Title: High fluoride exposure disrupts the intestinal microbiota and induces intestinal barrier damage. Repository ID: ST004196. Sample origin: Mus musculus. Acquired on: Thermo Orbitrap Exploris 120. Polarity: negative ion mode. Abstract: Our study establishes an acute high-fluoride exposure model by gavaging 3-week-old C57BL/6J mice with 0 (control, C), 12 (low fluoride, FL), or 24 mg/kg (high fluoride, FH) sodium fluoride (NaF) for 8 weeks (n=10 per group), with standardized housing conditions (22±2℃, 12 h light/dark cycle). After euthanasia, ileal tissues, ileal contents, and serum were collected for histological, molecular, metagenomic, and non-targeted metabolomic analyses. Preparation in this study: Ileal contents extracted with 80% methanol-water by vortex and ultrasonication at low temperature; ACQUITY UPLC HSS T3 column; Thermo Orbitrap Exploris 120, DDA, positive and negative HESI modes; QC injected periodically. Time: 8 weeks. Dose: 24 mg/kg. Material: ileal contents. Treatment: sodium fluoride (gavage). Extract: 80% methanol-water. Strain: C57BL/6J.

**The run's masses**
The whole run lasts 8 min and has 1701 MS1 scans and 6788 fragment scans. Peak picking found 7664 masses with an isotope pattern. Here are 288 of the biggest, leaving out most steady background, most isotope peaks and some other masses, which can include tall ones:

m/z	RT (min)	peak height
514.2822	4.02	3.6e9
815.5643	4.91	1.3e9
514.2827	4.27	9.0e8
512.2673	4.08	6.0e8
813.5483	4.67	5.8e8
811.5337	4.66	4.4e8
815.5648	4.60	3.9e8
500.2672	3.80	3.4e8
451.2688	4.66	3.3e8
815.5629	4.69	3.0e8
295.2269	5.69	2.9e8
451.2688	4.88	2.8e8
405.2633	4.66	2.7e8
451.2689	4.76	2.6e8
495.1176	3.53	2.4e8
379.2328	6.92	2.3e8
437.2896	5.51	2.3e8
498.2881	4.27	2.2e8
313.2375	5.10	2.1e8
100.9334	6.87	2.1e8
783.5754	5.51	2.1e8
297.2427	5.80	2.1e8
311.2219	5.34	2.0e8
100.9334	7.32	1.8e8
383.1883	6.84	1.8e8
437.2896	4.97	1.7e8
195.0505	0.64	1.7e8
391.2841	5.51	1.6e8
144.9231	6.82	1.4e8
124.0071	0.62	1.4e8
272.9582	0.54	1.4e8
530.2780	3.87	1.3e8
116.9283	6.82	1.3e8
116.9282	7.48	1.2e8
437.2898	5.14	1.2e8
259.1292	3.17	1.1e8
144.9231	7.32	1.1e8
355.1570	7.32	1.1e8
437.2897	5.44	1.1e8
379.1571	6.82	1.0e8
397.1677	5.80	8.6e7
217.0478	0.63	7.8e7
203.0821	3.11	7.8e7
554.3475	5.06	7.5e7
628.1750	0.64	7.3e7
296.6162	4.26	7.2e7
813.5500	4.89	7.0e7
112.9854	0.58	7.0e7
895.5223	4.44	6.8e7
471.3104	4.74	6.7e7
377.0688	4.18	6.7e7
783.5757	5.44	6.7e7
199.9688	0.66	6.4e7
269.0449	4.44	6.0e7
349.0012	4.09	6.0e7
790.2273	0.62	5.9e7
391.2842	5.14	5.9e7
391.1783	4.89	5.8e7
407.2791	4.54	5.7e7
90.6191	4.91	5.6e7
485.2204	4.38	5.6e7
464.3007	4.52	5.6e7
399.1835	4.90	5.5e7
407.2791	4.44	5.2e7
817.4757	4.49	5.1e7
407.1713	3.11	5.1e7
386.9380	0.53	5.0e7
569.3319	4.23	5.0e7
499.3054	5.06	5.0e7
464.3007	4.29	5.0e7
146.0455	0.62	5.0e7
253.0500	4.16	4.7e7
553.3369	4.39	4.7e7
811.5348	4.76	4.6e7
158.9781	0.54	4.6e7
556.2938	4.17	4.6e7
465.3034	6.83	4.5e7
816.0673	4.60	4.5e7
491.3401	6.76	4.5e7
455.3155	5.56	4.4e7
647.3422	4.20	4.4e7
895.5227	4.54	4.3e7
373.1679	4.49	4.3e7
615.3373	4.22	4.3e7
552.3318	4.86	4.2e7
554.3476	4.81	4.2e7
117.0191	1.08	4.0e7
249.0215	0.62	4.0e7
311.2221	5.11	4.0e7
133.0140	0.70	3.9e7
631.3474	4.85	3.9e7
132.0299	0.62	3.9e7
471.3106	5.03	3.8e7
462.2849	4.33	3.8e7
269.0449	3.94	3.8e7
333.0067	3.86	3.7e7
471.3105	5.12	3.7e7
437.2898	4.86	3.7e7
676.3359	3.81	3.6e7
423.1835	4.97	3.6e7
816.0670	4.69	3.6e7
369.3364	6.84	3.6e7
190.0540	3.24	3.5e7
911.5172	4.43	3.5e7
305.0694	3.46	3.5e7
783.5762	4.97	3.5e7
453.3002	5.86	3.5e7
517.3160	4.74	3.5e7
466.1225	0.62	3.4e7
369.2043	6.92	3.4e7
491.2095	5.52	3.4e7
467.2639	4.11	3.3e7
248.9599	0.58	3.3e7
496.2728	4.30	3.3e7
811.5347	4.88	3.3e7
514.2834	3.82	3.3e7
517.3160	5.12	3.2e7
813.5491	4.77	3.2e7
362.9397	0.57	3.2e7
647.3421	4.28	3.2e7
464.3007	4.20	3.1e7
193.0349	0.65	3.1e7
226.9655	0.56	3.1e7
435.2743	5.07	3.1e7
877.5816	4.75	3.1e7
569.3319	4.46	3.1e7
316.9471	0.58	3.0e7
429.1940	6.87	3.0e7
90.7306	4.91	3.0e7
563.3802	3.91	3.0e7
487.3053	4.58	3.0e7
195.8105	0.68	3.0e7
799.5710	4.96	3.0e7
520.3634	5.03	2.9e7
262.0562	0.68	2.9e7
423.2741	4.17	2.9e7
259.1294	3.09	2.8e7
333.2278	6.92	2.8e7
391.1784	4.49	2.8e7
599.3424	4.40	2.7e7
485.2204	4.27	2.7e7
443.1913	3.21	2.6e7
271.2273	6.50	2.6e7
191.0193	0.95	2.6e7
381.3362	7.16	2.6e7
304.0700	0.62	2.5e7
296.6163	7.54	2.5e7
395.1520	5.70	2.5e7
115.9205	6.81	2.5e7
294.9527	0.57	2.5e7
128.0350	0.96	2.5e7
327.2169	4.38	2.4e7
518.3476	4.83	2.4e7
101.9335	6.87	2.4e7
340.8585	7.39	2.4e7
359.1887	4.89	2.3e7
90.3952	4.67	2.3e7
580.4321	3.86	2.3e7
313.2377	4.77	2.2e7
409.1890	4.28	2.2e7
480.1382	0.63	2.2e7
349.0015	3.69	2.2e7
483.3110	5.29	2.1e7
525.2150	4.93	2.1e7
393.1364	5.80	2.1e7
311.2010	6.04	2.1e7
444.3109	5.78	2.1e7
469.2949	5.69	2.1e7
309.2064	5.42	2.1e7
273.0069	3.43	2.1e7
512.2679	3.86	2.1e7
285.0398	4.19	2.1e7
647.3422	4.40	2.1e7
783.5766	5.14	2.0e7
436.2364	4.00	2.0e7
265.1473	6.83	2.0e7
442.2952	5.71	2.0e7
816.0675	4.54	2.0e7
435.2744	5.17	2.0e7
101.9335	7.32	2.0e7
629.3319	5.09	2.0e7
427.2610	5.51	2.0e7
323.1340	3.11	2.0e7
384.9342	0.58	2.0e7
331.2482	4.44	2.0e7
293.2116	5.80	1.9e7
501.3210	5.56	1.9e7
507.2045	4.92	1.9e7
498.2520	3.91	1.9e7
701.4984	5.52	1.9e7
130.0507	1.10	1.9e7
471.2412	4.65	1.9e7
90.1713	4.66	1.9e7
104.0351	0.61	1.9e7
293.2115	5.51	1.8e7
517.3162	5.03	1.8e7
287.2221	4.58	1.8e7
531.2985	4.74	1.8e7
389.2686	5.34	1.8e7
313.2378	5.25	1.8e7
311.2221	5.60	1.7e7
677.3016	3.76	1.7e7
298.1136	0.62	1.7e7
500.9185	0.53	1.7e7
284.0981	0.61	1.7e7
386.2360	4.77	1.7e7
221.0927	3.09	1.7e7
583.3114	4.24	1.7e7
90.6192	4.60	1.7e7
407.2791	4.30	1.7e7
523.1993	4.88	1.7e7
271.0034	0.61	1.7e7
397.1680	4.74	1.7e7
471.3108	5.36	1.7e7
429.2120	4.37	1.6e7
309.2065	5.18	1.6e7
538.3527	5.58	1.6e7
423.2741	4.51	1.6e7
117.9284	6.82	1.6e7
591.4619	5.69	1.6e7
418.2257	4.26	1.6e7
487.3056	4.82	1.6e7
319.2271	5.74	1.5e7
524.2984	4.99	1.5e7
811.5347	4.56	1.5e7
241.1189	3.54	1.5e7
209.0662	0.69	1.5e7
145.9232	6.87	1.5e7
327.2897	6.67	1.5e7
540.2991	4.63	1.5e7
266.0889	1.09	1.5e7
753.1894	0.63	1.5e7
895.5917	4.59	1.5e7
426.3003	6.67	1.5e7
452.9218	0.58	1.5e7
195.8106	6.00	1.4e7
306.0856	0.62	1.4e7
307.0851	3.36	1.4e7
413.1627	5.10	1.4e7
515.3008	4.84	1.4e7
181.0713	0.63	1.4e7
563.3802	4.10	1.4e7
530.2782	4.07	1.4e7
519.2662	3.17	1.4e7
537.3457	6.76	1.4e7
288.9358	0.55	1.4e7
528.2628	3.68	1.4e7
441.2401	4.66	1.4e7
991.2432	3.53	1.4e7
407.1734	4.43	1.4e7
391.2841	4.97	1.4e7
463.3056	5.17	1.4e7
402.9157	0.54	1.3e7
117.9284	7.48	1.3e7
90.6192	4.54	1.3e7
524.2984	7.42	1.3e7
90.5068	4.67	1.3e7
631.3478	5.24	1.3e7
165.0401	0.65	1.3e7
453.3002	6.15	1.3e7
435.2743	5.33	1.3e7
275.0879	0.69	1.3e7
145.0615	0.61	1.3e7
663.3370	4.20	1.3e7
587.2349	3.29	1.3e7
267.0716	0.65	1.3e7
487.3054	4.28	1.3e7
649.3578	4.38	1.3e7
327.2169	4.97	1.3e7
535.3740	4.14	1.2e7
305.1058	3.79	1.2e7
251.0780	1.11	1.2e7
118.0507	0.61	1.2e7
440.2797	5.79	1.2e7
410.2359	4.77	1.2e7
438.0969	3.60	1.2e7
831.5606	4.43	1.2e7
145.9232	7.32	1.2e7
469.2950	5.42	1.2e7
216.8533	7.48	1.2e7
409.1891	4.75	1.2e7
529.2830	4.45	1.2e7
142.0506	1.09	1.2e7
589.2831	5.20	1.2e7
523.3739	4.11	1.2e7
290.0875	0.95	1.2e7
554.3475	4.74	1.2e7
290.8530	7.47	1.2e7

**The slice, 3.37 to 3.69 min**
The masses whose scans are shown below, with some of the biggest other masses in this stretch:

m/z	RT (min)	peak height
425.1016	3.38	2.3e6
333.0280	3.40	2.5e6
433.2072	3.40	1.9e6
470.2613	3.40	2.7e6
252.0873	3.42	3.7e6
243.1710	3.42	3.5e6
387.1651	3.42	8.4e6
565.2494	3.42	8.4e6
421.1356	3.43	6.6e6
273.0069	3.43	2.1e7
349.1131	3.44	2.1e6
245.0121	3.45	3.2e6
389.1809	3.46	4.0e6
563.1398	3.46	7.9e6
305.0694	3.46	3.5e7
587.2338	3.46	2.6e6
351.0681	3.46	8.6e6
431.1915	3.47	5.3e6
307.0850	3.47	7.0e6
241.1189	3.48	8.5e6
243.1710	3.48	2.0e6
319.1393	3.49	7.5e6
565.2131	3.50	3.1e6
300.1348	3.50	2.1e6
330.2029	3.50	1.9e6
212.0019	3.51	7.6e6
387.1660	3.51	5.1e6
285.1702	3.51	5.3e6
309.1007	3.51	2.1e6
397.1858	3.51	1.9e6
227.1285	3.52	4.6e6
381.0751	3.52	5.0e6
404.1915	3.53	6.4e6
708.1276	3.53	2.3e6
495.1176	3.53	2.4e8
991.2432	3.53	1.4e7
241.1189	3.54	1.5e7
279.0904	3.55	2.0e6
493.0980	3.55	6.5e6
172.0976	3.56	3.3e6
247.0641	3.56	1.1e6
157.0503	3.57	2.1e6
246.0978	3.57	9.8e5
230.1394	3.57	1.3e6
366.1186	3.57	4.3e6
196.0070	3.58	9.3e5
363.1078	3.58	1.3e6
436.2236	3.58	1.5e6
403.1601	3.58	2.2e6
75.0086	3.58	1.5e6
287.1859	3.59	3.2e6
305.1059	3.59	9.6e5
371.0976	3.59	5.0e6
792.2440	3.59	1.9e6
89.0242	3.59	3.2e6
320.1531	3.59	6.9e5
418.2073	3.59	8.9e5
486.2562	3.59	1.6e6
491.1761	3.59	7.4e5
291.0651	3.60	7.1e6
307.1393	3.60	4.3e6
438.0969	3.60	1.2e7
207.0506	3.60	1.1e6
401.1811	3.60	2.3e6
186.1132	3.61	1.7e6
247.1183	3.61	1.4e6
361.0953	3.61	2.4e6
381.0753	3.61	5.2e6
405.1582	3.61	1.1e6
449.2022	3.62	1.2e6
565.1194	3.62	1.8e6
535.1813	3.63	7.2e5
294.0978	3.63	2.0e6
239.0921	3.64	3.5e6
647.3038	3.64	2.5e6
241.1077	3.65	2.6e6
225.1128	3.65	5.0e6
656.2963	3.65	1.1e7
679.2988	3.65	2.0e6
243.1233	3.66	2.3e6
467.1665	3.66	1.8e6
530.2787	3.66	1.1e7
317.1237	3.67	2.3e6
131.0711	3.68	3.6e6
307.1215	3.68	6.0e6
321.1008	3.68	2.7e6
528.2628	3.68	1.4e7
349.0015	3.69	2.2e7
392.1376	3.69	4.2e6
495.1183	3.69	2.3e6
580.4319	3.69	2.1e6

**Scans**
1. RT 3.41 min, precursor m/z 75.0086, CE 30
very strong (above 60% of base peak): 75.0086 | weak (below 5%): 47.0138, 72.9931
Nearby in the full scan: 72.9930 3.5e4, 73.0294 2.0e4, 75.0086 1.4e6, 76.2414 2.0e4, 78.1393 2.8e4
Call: Likely formula C2H4O3 ([M-H]-, ion C2H3O3-). This scan alone may not settle the call.
Chance of each structure for C2H4O3 [M-H]-:
- 43% Glycolic acid, O=C(O)CO
- 9% oxirane-2,3-diol, OC1OC1O
- 8% Peracetic acid, CC(=O)OO
- 40% not listed
Annotated peaks:
- 75.0086 precursor
- 47.0138 CH3O2- (CO lost)

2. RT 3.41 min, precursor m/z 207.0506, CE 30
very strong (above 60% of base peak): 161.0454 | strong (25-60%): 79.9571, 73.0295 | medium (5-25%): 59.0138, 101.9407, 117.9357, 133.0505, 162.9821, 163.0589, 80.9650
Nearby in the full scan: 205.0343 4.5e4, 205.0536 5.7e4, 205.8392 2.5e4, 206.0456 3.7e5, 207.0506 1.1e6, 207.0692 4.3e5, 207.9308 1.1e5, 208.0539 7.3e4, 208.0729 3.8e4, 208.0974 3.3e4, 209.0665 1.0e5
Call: The ion is C7H11O7-.
Annotated peaks:
- 161.0454 C6H9O5- (CH2O2 lost)
- 133.0505 C5H9O4- (C2H2O3 lost)
- 73.0295 C3H5O2-
- 59.0138 C2H3O2-

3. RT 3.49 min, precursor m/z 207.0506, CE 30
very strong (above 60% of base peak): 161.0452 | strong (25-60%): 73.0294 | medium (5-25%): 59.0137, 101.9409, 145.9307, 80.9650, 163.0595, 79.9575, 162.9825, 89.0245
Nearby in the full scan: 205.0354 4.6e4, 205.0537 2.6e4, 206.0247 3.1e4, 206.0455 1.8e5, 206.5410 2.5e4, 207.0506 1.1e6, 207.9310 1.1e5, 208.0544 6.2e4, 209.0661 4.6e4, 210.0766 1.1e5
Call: The ion is C7H11O7-.
Annotated peaks:
- 161.0452 C6H9O5- (CH2O2 lost)
- 89.0245 C3H5O3-
- 73.0294 C3H5O2-
- 59.0137 C2H3O2-

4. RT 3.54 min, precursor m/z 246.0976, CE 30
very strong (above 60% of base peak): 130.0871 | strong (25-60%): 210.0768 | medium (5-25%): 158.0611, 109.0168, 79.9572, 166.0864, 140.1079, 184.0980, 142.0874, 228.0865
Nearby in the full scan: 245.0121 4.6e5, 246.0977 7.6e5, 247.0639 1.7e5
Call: Likely formula C10H17NO6 ([M-H]-, ion C10H16NO6-). Likely class: Carboxylic acids and derivatives.
Chance of each structure for C10H17NO6 [M-H]-:
- 23% CCC(C)C(NC(=O)CC(O)C(=O)O)C(=O)O
- 5% CCC(C)C(NC(=O)C(O)CC(=O)O)C(=O)O (in silico)
- 72% not listed
Annotated peaks:
- 228.0865 C10H14NO5- (H2O lost)
- 210.0768 C10H12NO4- (2 H2O lost)
- 184.0980 C9H14NO3- (CH2O3 lost)
- 166.0864 C9H12NO2- (CH4O4 lost)
- 142.0874 C7H12NO2-
- 140.1079 C8H14NO-
- 130.0871 C6H12NO2-
- 109.0168 C5H3NO2-•

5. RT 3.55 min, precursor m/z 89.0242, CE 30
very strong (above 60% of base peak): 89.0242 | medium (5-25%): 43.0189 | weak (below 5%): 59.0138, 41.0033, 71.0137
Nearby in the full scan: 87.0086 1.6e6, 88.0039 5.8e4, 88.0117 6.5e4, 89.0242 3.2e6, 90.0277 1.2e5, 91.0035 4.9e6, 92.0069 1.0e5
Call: The ion is C3H5O3-. May be an in-source fragment.
Annotated peaks:
- 89.0242 precursor
- 71.0137 C3H3O2- (H2O lost)
- 59.0138 C2H3O2- (CH2O lost)
- 43.0189 C2H3O- (CH2O2 lost)
- 41.0033 C2HO- (CH4O2 lost)

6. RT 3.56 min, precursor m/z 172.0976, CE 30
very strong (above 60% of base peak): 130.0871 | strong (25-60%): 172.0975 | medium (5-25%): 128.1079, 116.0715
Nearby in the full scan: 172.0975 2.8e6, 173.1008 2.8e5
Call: The ion is C8H14NO3-. Likely class: Carboxylic acids and derivatives. May be an in-source fragment.
Annotated peaks:
- 172.0975 precursor
- 130.0871 C6H12NO2- (C2H2O lost)
- 128.1079 C7H14NO- (CO2 lost)
- 116.0715 C5H10NO2- (C3H4O lost)

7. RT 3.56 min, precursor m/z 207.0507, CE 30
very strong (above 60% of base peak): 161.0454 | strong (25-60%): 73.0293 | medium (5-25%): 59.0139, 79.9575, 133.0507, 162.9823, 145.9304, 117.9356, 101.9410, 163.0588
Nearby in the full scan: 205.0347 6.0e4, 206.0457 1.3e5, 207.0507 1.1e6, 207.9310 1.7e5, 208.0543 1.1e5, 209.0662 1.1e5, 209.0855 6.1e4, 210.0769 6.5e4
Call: The ion is C7H11O7-.
Annotated peaks:
- 161.0454 C6H9O5- (CH2O2 lost)
- 133.0507 C5H9O4- (C2H2O3 lost)
- 73.0293 C3H5O2-
- 59.0139 C2H3O2-

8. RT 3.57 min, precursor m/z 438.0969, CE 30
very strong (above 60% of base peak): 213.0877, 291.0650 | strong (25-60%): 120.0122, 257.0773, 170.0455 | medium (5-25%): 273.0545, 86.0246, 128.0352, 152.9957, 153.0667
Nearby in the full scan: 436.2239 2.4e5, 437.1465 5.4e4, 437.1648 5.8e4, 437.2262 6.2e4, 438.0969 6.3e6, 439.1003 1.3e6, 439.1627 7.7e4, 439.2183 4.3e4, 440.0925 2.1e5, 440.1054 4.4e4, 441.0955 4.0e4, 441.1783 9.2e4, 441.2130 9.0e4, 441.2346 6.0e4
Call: Formula only (level 4): C18H21N3O8S, [M-H]-.
Annotated peaks:
- 291.0650 C10H15N2O6S-
- 273.0545 C10H13N2O5S-
- 257.0773 C10H13N2O6-
- 213.0877 C9H13N2O4-
- 170.0455 C7H8NO4-
- 153.0667 C7H9N2O2-
- 128.0352 C5H6NO3-
- 120.0122 C3H6NO2S-
- 86.0246 C3H4NO2-

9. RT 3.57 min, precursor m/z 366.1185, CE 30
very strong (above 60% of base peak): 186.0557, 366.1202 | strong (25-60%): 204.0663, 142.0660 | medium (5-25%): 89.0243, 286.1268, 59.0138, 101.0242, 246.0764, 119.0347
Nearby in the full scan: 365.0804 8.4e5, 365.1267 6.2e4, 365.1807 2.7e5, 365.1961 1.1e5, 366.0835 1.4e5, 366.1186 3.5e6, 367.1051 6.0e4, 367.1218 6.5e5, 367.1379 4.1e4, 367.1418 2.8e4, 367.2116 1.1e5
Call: Likely formula C17H21NO8 ([M-H]-, ion C17H20NO8-). Likely class: Indoles and derivatives.
Chance of each structure for C17H21NO8 [M-H]-:
- 22% O=C(O)C(Cc1c[nH]c2ccccc12)OC1OC(CO)C(O)C(O)C1O (in silico)
- 5% O=C(OC1OC(CO)C(O)C(O)C1O)C(O)Cc1cc2ccccc2[nH]1
- 73% not listed
Annotated peaks:
- 366.1202 precursor
- 246.0764 C13H12NO4-
- 204.0663 C11H10NO3-
- 186.0557 C11H8NO2-
- 142.0660 C10H8N-
- 119.0347 C4H7O4-
- 101.0242 C4H5O3-
- 89.0243 C3H5O3-
- 59.0138 C2H3O2-

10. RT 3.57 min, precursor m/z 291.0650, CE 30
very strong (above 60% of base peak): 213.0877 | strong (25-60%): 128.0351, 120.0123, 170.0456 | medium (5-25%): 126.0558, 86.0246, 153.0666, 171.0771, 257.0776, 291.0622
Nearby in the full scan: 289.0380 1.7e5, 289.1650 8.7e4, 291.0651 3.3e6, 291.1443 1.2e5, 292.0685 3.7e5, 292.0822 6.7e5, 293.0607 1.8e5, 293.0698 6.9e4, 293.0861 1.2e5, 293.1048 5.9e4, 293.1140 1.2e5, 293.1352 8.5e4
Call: Appears at about the same time as scan 8, which has this ion among its fragments, so it may be a piece broken off in the ion source. Without that clue: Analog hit: gamma-Glutamylcysteine | NC(CCC(O)=NC(CS)C(=O)O)C(=O)O | [M-H]- | delta +42.0106 | +C2H2O. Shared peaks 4, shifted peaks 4. So [M-H]- of C10H16N2O6S. The formula is firmer than the structure.
Annotated peaks:
- 291.0622 precursor
- 257.0776 C10H13N2O6- (H2S lost)
- 213.0877 C9H13N2O4- (CH2O2S lost)
- 171.0771 C7H11N2O3-
- 170.0456 C7H8NO4-
- 153.0666 C7H9N2O2-
- 128.0351 C5H6NO3-
- 120.0123 C3H6NO2S-
- 86.0246 C3H4NO2-

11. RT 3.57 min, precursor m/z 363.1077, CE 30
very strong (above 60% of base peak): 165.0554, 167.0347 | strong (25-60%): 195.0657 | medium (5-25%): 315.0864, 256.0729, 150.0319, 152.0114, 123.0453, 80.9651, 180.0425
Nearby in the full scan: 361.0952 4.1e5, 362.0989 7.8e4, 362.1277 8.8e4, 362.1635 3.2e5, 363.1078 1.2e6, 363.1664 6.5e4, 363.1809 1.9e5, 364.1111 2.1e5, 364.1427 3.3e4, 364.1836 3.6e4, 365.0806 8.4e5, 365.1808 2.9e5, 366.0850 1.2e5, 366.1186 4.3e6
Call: The ion is C18H19O8-.
Annotated peaks:
- 315.0864 C17H15O6- (CH4O2 lost)
- 256.0729 C15H12O4-•
- 195.0657 C10H11O4-
- 167.0347 C8H7O4-
- 165.0554 C9H9O3-
- 150.0319 C8H6O3-•
- 123.0453 C7H7O2-

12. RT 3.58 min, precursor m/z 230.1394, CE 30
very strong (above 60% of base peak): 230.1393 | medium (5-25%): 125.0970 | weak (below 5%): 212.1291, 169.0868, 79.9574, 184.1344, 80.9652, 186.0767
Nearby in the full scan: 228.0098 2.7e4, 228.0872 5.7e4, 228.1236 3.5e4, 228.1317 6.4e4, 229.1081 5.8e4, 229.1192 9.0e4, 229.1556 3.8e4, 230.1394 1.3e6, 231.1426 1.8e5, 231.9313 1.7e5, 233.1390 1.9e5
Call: The ion is C11H20NO4-.
Annotated peaks:
- 230.1393 precursor
- 212.1291 C11H18NO3- (H2O lost)
- 186.0767 C8H12NO4- (C3H8 lost)
- 184.1344 C10H18NO2- (CH2O2 lost)
- 169.0868 C9H13O3- (C2H7NO lost)
- 125.0970 C8H13O-

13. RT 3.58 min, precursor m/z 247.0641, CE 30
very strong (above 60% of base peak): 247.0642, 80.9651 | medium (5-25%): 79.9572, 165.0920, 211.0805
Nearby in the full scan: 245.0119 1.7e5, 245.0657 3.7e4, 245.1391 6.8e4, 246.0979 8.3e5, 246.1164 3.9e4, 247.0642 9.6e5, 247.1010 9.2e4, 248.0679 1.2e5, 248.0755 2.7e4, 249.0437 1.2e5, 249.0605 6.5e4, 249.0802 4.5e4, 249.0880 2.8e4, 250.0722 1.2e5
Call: Likely formula C10H16O5S ([M-H]-, ion C10H15O5S-).
Annotated peaks:
- 247.0642 precursor
- 165.0920 C10H13O2- (H2O3S lost)
- 80.9651 HO3S-

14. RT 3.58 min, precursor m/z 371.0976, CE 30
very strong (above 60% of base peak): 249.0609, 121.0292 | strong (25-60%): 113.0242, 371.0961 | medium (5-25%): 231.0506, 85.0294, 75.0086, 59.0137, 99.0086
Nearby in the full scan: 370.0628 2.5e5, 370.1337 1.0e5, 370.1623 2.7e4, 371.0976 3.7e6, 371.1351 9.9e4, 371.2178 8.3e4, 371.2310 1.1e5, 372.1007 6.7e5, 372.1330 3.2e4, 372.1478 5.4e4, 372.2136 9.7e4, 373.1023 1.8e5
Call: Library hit: 6-(3-benzoyloxy-2-hydroxypropoxy)-3,4,5-trihydroxyoxane-2-carboxylic acid; C16H20O10; [M-H]-; O=C(OCC(O)COC1OC(C(=O)O)C(O)C(O)C1O)c1ccccc1. Stereochemistry is not determined.
Annotated peaks:
- 371.0961 precursor
- 249.0609 C9H13O8-
- 231.0506 C9H11O7-
- 121.0292 C7H5O2-
- 113.0242 C5H5O3-
- 99.0086 C4H3O3-
- 85.0294 C4H5O2-
- 75.0086 C2H3O3-
- 59.0137 C2H3O2-

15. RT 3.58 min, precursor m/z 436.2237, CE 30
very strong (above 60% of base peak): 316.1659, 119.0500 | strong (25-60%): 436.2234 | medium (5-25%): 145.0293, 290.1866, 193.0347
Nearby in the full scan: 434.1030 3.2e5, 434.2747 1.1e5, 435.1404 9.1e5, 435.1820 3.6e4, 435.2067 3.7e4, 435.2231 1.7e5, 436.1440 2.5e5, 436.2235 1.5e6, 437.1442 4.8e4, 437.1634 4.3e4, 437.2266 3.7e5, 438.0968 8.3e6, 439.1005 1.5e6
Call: The ion is C25H30N3O4-.
Annotated peaks:
- 436.2234 precursor
- 316.1659 C17H22N3O3-
- 290.1866 C16H24N3O2-
- 145.0293 C9H5O2-
- 119.0500 C8H7O-

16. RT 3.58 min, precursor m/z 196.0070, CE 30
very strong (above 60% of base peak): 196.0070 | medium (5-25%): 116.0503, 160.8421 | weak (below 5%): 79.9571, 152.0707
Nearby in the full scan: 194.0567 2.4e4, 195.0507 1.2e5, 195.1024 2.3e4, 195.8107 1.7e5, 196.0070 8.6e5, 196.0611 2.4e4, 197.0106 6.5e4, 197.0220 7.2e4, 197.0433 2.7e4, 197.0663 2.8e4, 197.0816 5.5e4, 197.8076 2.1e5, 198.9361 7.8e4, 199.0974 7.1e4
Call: Likely formula C8H7NO3S ([M-H]-, ion C8H6NO3S-).
Chance of each structure for C8H7NO3S [M-H]-:
- 35% 1H-indole-3-sulfonic acid, O=S(=O)(O)c1c[nH]c2ccccc12
- 22% indole-1-sulfonic acid, O=S(=O)(O)n1ccc2ccccc21
- 43% not listed
Annotated peaks:
- 196.0070 precursor
- 116.0503 C8H6N- (SO3 lost)

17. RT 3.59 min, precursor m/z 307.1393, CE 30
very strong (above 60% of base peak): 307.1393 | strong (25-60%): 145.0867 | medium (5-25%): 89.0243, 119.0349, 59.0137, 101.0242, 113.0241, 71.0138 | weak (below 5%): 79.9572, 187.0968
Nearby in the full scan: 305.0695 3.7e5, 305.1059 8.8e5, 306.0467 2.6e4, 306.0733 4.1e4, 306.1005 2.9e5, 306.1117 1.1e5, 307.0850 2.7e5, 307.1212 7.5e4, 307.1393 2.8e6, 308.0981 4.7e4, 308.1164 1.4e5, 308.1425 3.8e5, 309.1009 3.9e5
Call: The ion is C13H23O8-. Likely class: Fatty Acyls.
Annotated peaks:
- 307.1393 precursor
- 187.0968 C9H15O4-
- 145.0867 C7H13O3-
- 119.0349 C4H7O4-
- 113.0241 C5H5O3-
- 101.0242 C4H5O3-
- 89.0243 C3H5O3-
- 71.0138 C3H3O2-
- 59.0137 C2H3O2-

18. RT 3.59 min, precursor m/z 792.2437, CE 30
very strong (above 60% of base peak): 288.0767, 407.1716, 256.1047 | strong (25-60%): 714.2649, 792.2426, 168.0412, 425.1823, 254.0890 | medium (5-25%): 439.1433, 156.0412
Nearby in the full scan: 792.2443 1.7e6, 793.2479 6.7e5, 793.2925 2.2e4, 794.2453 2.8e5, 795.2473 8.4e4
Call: Small ions: 168.0412 C6H6N3O3-.

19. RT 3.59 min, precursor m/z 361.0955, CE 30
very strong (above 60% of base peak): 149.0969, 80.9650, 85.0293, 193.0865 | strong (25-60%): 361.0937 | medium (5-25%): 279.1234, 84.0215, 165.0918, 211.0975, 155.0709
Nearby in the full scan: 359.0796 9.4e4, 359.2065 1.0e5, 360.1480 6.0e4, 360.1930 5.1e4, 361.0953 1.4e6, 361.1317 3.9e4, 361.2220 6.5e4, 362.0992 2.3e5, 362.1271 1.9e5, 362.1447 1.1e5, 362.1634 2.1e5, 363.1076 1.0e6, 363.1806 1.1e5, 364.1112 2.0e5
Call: Level 4: C15H22O8S | [M-H]-.
Annotated peaks:
- 361.0937 precursor
- 279.1234 C15H19O5- (H2O3S lost)
- 211.0975 C11H15O4-
- 193.0865 C11H13O3-
- 165.0918 C10H13O2-
- 155.0709 C8H11O3-
- 149.0969 C10H13O-
- 85.0293 C4H5O2-
- 80.9650 HO3S-

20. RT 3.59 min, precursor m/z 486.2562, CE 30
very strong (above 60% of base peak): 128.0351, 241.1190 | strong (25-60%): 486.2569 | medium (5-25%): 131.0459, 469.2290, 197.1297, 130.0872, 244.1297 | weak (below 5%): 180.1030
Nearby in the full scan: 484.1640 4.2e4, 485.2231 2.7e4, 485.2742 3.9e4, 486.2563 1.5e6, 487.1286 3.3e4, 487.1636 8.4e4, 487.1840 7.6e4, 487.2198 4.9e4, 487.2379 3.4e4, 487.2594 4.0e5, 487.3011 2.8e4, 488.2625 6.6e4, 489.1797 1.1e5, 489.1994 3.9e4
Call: Likely formula C21H37N5O8 ([M-H]-, ion C21H36N5O8-).
Annotated peaks:
- 486.2569 precursor
- 469.2290 C21H33N4O8- (NH3 lost)
- 244.1297 C10H18N3O4-
- 241.1190 C11H17N2O4-
- 197.1297 C10H17N2O2-
- 180.1030 C10H14NO2-
- 131.0459 C4H7N2O3-
- 130.0872 C6H12NO2-
- 128.0351 C5H6NO3-

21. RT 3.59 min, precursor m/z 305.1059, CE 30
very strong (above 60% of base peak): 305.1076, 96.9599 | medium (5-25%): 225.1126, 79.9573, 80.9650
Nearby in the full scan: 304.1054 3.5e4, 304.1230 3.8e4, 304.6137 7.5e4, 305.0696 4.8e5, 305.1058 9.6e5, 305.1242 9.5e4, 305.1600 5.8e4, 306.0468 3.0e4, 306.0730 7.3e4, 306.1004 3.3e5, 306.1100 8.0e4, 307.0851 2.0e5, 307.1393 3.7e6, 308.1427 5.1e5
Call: Likely formula C13H22O6S ([M-H]-, ion C13H21O6S-).
Annotated peaks:
- 305.1076 precursor
- 225.1126 C12H17O4- (CH4O2S lost)
- 96.9599 HO4S-
- 80.9650 HO3S-

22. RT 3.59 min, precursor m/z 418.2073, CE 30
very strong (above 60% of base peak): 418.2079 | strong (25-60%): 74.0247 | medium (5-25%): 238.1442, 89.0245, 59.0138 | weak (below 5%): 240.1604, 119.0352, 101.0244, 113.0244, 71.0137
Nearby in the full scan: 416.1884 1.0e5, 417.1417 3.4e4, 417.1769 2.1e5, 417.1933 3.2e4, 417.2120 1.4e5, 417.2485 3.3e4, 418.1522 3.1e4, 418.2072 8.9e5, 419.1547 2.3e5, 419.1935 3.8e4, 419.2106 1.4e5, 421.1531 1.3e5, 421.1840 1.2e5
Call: Likely formula C19H33NO9 ([M-H]-, ion C19H32NO9-).
Annotated peaks:
- 418.2079 precursor
- 240.1604 C13H22NO3-
- 238.1442 C13H20NO3-
- 119.0352 C4H7O4-
- 113.0244 C5H5O3-
- 101.0244 C4H5O3-
- 89.0245 C3H5O3-
- 74.0247 C2H4NO2-
- 71.0137 C3H3O2-
- 59.0138 C2H3O2-

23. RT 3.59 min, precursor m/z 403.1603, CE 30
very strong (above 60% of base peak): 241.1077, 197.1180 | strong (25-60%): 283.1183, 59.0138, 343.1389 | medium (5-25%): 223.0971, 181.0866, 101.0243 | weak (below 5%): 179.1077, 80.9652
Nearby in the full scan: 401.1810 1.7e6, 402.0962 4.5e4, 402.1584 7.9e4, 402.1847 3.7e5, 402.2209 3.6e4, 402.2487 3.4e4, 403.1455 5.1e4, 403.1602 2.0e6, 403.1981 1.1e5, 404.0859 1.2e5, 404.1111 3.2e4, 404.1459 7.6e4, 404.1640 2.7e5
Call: The ion is C18H27O10-.
Annotated peaks:
- 343.1389 C16H23O8- (C2H4O2 lost)
- 283.1183 C14H19O6-
- 241.1077 C12H17O5-
- 223.0971 C12H15O4-
- 197.1180 C11H17O3-
- 181.0866 C10H13O3-
- 179.1077 C11H15O2-
- 101.0243 C4H5O3-
- 59.0138 C2H3O2-

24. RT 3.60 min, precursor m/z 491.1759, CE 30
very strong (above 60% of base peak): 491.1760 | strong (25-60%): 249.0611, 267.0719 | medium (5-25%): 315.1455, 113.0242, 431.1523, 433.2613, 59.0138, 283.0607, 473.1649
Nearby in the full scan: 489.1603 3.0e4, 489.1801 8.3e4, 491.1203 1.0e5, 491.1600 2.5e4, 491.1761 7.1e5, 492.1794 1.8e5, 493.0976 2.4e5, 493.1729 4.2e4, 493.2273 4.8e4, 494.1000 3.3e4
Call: The ion is C21H31O13-.
Annotated peaks:
- 491.1760 precursor
- 473.1649 C21H29O12- (H2O lost)
- 267.0719 C9H15O9-
- 249.0611 C9H13O8-
- 113.0242 C5H5O3-
- 59.0138 C2H3O2-

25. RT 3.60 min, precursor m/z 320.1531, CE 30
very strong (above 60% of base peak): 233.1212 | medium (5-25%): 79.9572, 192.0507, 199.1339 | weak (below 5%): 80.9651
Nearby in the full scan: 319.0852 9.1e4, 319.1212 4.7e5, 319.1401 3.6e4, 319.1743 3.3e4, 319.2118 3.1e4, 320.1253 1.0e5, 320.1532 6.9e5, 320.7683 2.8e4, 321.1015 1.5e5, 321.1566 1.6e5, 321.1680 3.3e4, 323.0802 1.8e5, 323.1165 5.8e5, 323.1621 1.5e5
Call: Formula candidates: C14H26NO5S- 0.81. Top candidate: [M-H]- of C14H27NO5S. Under C14H26NO5S-: peaks explained: 233.1212 C11H21O3S-, 199.1339 C11H19O3-, 80.9651 HO3S-.

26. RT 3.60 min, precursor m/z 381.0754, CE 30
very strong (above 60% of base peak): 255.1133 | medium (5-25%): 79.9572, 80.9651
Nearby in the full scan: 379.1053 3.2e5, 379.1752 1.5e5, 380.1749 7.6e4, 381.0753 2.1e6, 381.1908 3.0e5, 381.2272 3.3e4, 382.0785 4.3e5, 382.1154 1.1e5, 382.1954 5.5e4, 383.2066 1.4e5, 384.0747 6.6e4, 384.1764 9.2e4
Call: Formula C16H18N2O7S ([M-H]-), rings plus double bonds: 9. No structure assigned.
Annotated peaks:
- 255.1133 C15H15N2O2-
- 80.9651 HO3S-

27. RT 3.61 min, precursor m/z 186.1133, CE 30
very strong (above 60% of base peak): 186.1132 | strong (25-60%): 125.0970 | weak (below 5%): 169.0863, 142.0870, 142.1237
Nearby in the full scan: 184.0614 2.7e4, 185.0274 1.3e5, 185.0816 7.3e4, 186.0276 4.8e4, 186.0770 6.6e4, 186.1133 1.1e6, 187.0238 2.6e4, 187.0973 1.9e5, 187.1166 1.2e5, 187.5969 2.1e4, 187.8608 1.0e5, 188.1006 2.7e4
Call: Tentatively 9-amino-9-oxononanoic acid, NC(=O)CCCCCCCC(=O)O (C9H17NO3, [M-H]-).
Chance of each structure for C9H17NO3 [M-H]-:
- 60% 9-amino-9-oxononanoic acid, NC(=O)CCCCCCCC(=O)O
- 4% 8-amino-2-methyl-8-oxooctanoic acid, CC(CCCCCC(N)=O)C(=O)O
- 36% not listed
Annotated peaks:
- 186.1132 precursor
- 169.0863 C9H13O3- (NH3 lost)
- 142.1237 C8H16NO- (CO2 lost)
- 142.0870 C7H12NO2- (C2H4O lost)
- 125.0970 C8H13O- (CH3NO2 lost)

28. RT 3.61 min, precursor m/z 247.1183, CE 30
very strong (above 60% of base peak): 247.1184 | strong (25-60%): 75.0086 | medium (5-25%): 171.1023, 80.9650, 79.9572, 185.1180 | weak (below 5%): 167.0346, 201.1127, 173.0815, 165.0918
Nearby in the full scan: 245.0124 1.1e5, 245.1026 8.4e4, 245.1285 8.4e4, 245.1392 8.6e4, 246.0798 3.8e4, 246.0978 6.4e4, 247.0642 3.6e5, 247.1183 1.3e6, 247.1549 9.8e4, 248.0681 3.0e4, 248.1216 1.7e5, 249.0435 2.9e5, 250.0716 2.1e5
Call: The ion is C11H19O6-. Likely class: Hydroxy acids and derivatives.
Annotated peaks:
- 247.1184 precursor
- 201.1127 C10H17O4- (CH2O2 lost)
- 185.1180 C10H17O3- (CH2O3 lost)
- 173.0815 C8H13O4- (C3H6O2 lost)
- 171.1023 C9H15O3- (C2H4O3 lost)
- 167.0346 C8H7O4-
- 165.0918 C10H13O2-
- 75.0086 C2H3O3-

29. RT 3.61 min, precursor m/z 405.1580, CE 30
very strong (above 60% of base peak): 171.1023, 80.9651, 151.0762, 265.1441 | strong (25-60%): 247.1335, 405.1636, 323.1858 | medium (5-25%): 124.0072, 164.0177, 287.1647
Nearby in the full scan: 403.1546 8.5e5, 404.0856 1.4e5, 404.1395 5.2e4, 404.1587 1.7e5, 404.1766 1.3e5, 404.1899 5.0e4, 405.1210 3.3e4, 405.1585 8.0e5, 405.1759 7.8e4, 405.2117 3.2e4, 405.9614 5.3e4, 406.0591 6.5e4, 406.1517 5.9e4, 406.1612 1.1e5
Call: Formula candidates: C18H29O8S- 0.47. Small ions: 171.1023 C9H15O3-, 151.0762 C9H11O2-.

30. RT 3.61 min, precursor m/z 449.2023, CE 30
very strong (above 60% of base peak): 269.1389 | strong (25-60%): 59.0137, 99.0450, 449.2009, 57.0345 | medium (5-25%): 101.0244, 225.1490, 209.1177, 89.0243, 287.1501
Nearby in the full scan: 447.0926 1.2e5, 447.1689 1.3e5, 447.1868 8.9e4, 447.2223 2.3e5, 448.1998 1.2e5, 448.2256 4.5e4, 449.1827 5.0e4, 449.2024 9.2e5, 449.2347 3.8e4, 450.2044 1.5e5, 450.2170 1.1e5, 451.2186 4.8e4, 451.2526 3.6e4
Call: The ion is C20H33O11-.
Annotated peaks:
- 449.2009 precursor
- 287.1501 C14H23O6-
- 269.1389 C14H21O5-
- 225.1490 C13H21O3-
- 209.1177 C12H17O3-
- 101.0244 C4H5O3-
- 99.0450 C5H7O2-
- 89.0243 C3H5O3-
- 59.0137 C2H3O2-
- 57.0345 C3H5O-

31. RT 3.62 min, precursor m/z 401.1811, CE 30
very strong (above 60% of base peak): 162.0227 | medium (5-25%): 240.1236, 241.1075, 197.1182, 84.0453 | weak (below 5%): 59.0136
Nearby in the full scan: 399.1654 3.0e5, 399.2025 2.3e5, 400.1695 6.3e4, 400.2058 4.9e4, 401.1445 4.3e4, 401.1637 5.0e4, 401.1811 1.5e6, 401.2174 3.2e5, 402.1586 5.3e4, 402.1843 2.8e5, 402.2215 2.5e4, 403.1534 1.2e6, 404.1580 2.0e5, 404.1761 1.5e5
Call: The ion is C19H29O9-. This scan alone may not settle the call. Much of the strong signal is not assigned to this ion.

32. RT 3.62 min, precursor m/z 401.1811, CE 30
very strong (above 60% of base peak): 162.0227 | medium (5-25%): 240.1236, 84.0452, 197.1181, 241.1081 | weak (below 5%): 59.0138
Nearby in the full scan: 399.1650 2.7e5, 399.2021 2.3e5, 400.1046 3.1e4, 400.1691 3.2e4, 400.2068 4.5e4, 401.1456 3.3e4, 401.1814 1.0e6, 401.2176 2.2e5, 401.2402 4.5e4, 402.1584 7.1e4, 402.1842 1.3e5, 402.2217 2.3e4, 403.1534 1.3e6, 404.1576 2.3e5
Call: The ion is C19H29O9-. This scan alone may not settle the call. Much of the strong signal is not assigned to this ion.

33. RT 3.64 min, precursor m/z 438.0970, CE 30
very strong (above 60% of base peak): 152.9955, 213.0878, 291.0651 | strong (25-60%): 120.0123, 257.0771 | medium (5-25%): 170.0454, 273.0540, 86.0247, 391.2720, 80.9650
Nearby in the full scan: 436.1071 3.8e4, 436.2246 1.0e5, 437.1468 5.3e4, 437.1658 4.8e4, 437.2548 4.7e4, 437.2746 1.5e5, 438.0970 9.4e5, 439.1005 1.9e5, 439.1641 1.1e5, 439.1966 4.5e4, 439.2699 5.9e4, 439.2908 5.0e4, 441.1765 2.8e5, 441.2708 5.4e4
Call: Small ions: 170.0454 C7H8NO4-, 86.0247 C3H4NO2-.

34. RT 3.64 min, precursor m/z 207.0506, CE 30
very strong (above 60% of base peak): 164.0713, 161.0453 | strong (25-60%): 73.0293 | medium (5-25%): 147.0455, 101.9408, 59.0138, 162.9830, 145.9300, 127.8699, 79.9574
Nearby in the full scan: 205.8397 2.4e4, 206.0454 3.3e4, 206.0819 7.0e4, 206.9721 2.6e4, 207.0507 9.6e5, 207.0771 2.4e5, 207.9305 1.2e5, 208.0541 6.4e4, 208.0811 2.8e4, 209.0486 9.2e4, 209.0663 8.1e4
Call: The ion is C7H11O7-. Much of the strong signal is not assigned to this ion.

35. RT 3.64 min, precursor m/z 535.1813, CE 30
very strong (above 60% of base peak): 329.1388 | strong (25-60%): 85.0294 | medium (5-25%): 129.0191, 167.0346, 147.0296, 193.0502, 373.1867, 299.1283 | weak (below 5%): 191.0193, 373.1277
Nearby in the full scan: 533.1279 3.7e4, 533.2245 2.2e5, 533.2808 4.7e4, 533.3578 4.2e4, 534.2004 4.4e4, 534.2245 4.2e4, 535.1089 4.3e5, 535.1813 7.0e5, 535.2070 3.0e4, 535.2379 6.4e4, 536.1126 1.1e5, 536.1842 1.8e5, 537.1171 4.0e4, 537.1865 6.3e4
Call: Ion formula probably C26H31O12-.
Annotated peaks:
- 373.1277 C20H21O7-
- 329.1388 C19H21O5-
- 299.1283 C18H19O4-
- 193.0502 C10H9O4-
- 191.0193 C6H7O7-
- 167.0346 C8H7O4-
- 147.0296 C5H7O5-
- 129.0191 C5H5O4-
- 85.0294 C4H5O2-

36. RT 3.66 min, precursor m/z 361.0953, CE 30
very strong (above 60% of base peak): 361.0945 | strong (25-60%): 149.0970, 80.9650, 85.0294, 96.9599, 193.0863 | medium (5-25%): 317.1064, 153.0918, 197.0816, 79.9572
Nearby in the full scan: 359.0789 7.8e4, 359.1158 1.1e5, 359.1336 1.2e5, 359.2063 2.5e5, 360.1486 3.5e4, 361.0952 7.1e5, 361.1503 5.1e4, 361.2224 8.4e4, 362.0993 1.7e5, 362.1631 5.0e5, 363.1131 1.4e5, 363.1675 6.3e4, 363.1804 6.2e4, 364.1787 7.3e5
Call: Formula candidates: C15H21O8S- 0.89. Top candidate: [M-H]- of C15H22O8S. Under C15H21O8S-: peaks explained: 317.1064 C14H21O6S-, 197.0816 C10H13O4-, 193.0863 C11H13O3-, 153.0918 C9H13O2-, 149.0970 C10H13O-, 96.9599 HO4S-, 85.0294 C4H5O2-, 80.9650 HO3S-. Neutral losses: CO2 to 317.1064.

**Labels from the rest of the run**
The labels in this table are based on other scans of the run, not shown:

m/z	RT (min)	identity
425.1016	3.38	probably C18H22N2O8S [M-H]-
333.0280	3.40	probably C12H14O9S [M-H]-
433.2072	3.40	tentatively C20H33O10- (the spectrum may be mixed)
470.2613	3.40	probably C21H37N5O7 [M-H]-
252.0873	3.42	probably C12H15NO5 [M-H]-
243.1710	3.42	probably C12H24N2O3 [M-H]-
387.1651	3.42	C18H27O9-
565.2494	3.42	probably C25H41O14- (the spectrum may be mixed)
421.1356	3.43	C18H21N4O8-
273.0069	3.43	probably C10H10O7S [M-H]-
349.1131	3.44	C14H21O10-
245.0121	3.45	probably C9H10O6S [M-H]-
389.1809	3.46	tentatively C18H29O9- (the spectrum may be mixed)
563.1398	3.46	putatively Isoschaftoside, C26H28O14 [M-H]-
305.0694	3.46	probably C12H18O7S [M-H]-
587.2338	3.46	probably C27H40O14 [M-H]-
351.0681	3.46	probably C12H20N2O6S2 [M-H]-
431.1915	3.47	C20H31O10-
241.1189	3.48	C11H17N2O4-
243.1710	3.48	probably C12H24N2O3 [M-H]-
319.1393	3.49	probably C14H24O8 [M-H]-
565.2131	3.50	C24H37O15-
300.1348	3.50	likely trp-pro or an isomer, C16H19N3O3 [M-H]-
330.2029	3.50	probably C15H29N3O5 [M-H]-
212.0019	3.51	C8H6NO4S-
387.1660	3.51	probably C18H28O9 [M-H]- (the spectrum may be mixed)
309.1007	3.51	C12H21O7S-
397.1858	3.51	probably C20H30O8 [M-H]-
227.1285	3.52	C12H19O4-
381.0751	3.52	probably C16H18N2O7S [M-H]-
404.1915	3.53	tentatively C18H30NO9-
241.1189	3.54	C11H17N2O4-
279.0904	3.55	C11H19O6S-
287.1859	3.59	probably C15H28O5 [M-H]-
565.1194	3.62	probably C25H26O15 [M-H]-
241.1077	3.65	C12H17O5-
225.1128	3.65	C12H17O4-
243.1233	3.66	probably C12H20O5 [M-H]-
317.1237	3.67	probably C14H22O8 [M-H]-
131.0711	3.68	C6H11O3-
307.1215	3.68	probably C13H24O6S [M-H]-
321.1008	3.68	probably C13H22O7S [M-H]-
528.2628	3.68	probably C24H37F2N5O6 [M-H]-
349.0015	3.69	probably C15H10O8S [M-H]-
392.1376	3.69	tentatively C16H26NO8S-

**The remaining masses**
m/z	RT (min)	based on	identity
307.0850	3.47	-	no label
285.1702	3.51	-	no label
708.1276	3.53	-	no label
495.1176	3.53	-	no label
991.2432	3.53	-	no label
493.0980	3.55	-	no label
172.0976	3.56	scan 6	C8H14NO3-
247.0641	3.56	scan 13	probably C10H16O5S [M-H]-
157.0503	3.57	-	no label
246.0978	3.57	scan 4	probably C10H17NO6 [M-H]-
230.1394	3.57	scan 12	C11H20NO4-
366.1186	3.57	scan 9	probably C17H21NO8 [M-H]-
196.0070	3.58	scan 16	probably C8H7NO3S [M-H]-
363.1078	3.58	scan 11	C18H19O8-
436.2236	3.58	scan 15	C25H30N3O4-
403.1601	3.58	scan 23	C18H27O10-
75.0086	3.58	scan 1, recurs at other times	probably C2H4O3 [M-H]- (perhaps background, or a peak's tail)
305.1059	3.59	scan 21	probably C13H22O6S [M-H]-
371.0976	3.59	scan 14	putatively 6-(3-benzoyloxy-2-hydroxypropoxy)-3,4,5-trihydroxyoxane-2-carboxylic acid or an isomer, C16H20O10 [M-H]-
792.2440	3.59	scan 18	no label
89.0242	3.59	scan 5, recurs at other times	C3H5O3- (perhaps background, or a peak's tail)
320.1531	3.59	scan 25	no label
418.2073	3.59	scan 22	probably C19H33NO9 [M-H]-
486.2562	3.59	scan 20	probably C21H37N5O8 [M-H]-
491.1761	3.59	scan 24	C21H31O13-
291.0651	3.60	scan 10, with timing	C10H15N2O6S-, probably an in-source fragment of the molecule that gives 438.0969 (C18H21N3O8S)
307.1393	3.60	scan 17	C13H23O8-
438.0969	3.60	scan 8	probably C18H21N3O8S [M-H]-
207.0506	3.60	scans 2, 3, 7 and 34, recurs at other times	C7H11O7- (perhaps background, or a peak's tail)
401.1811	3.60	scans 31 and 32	probably C19H29O9- (the spectrum may be mixed)
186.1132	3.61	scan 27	tentatively 9-amino-9-oxononanoic acid, C9H17NO3 [M-H]-
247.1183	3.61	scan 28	C11H19O6-
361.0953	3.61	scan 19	probably C15H22O8S [M-H]-
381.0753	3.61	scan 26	probably C16H18N2O7S [M-H]-
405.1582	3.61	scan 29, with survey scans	probably an isotope peak of 403.1601
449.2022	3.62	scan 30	C20H33O11-
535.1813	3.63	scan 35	tentatively C26H31O12-
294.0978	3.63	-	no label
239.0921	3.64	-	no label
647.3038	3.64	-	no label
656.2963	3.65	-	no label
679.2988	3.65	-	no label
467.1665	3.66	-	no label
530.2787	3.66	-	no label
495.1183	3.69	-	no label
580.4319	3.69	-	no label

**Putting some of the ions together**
- At 3.60 min, 2 masses probably come from one molecule, C18H21N3O8S: 438.0969 [M-H]- and 291.0651 fragment.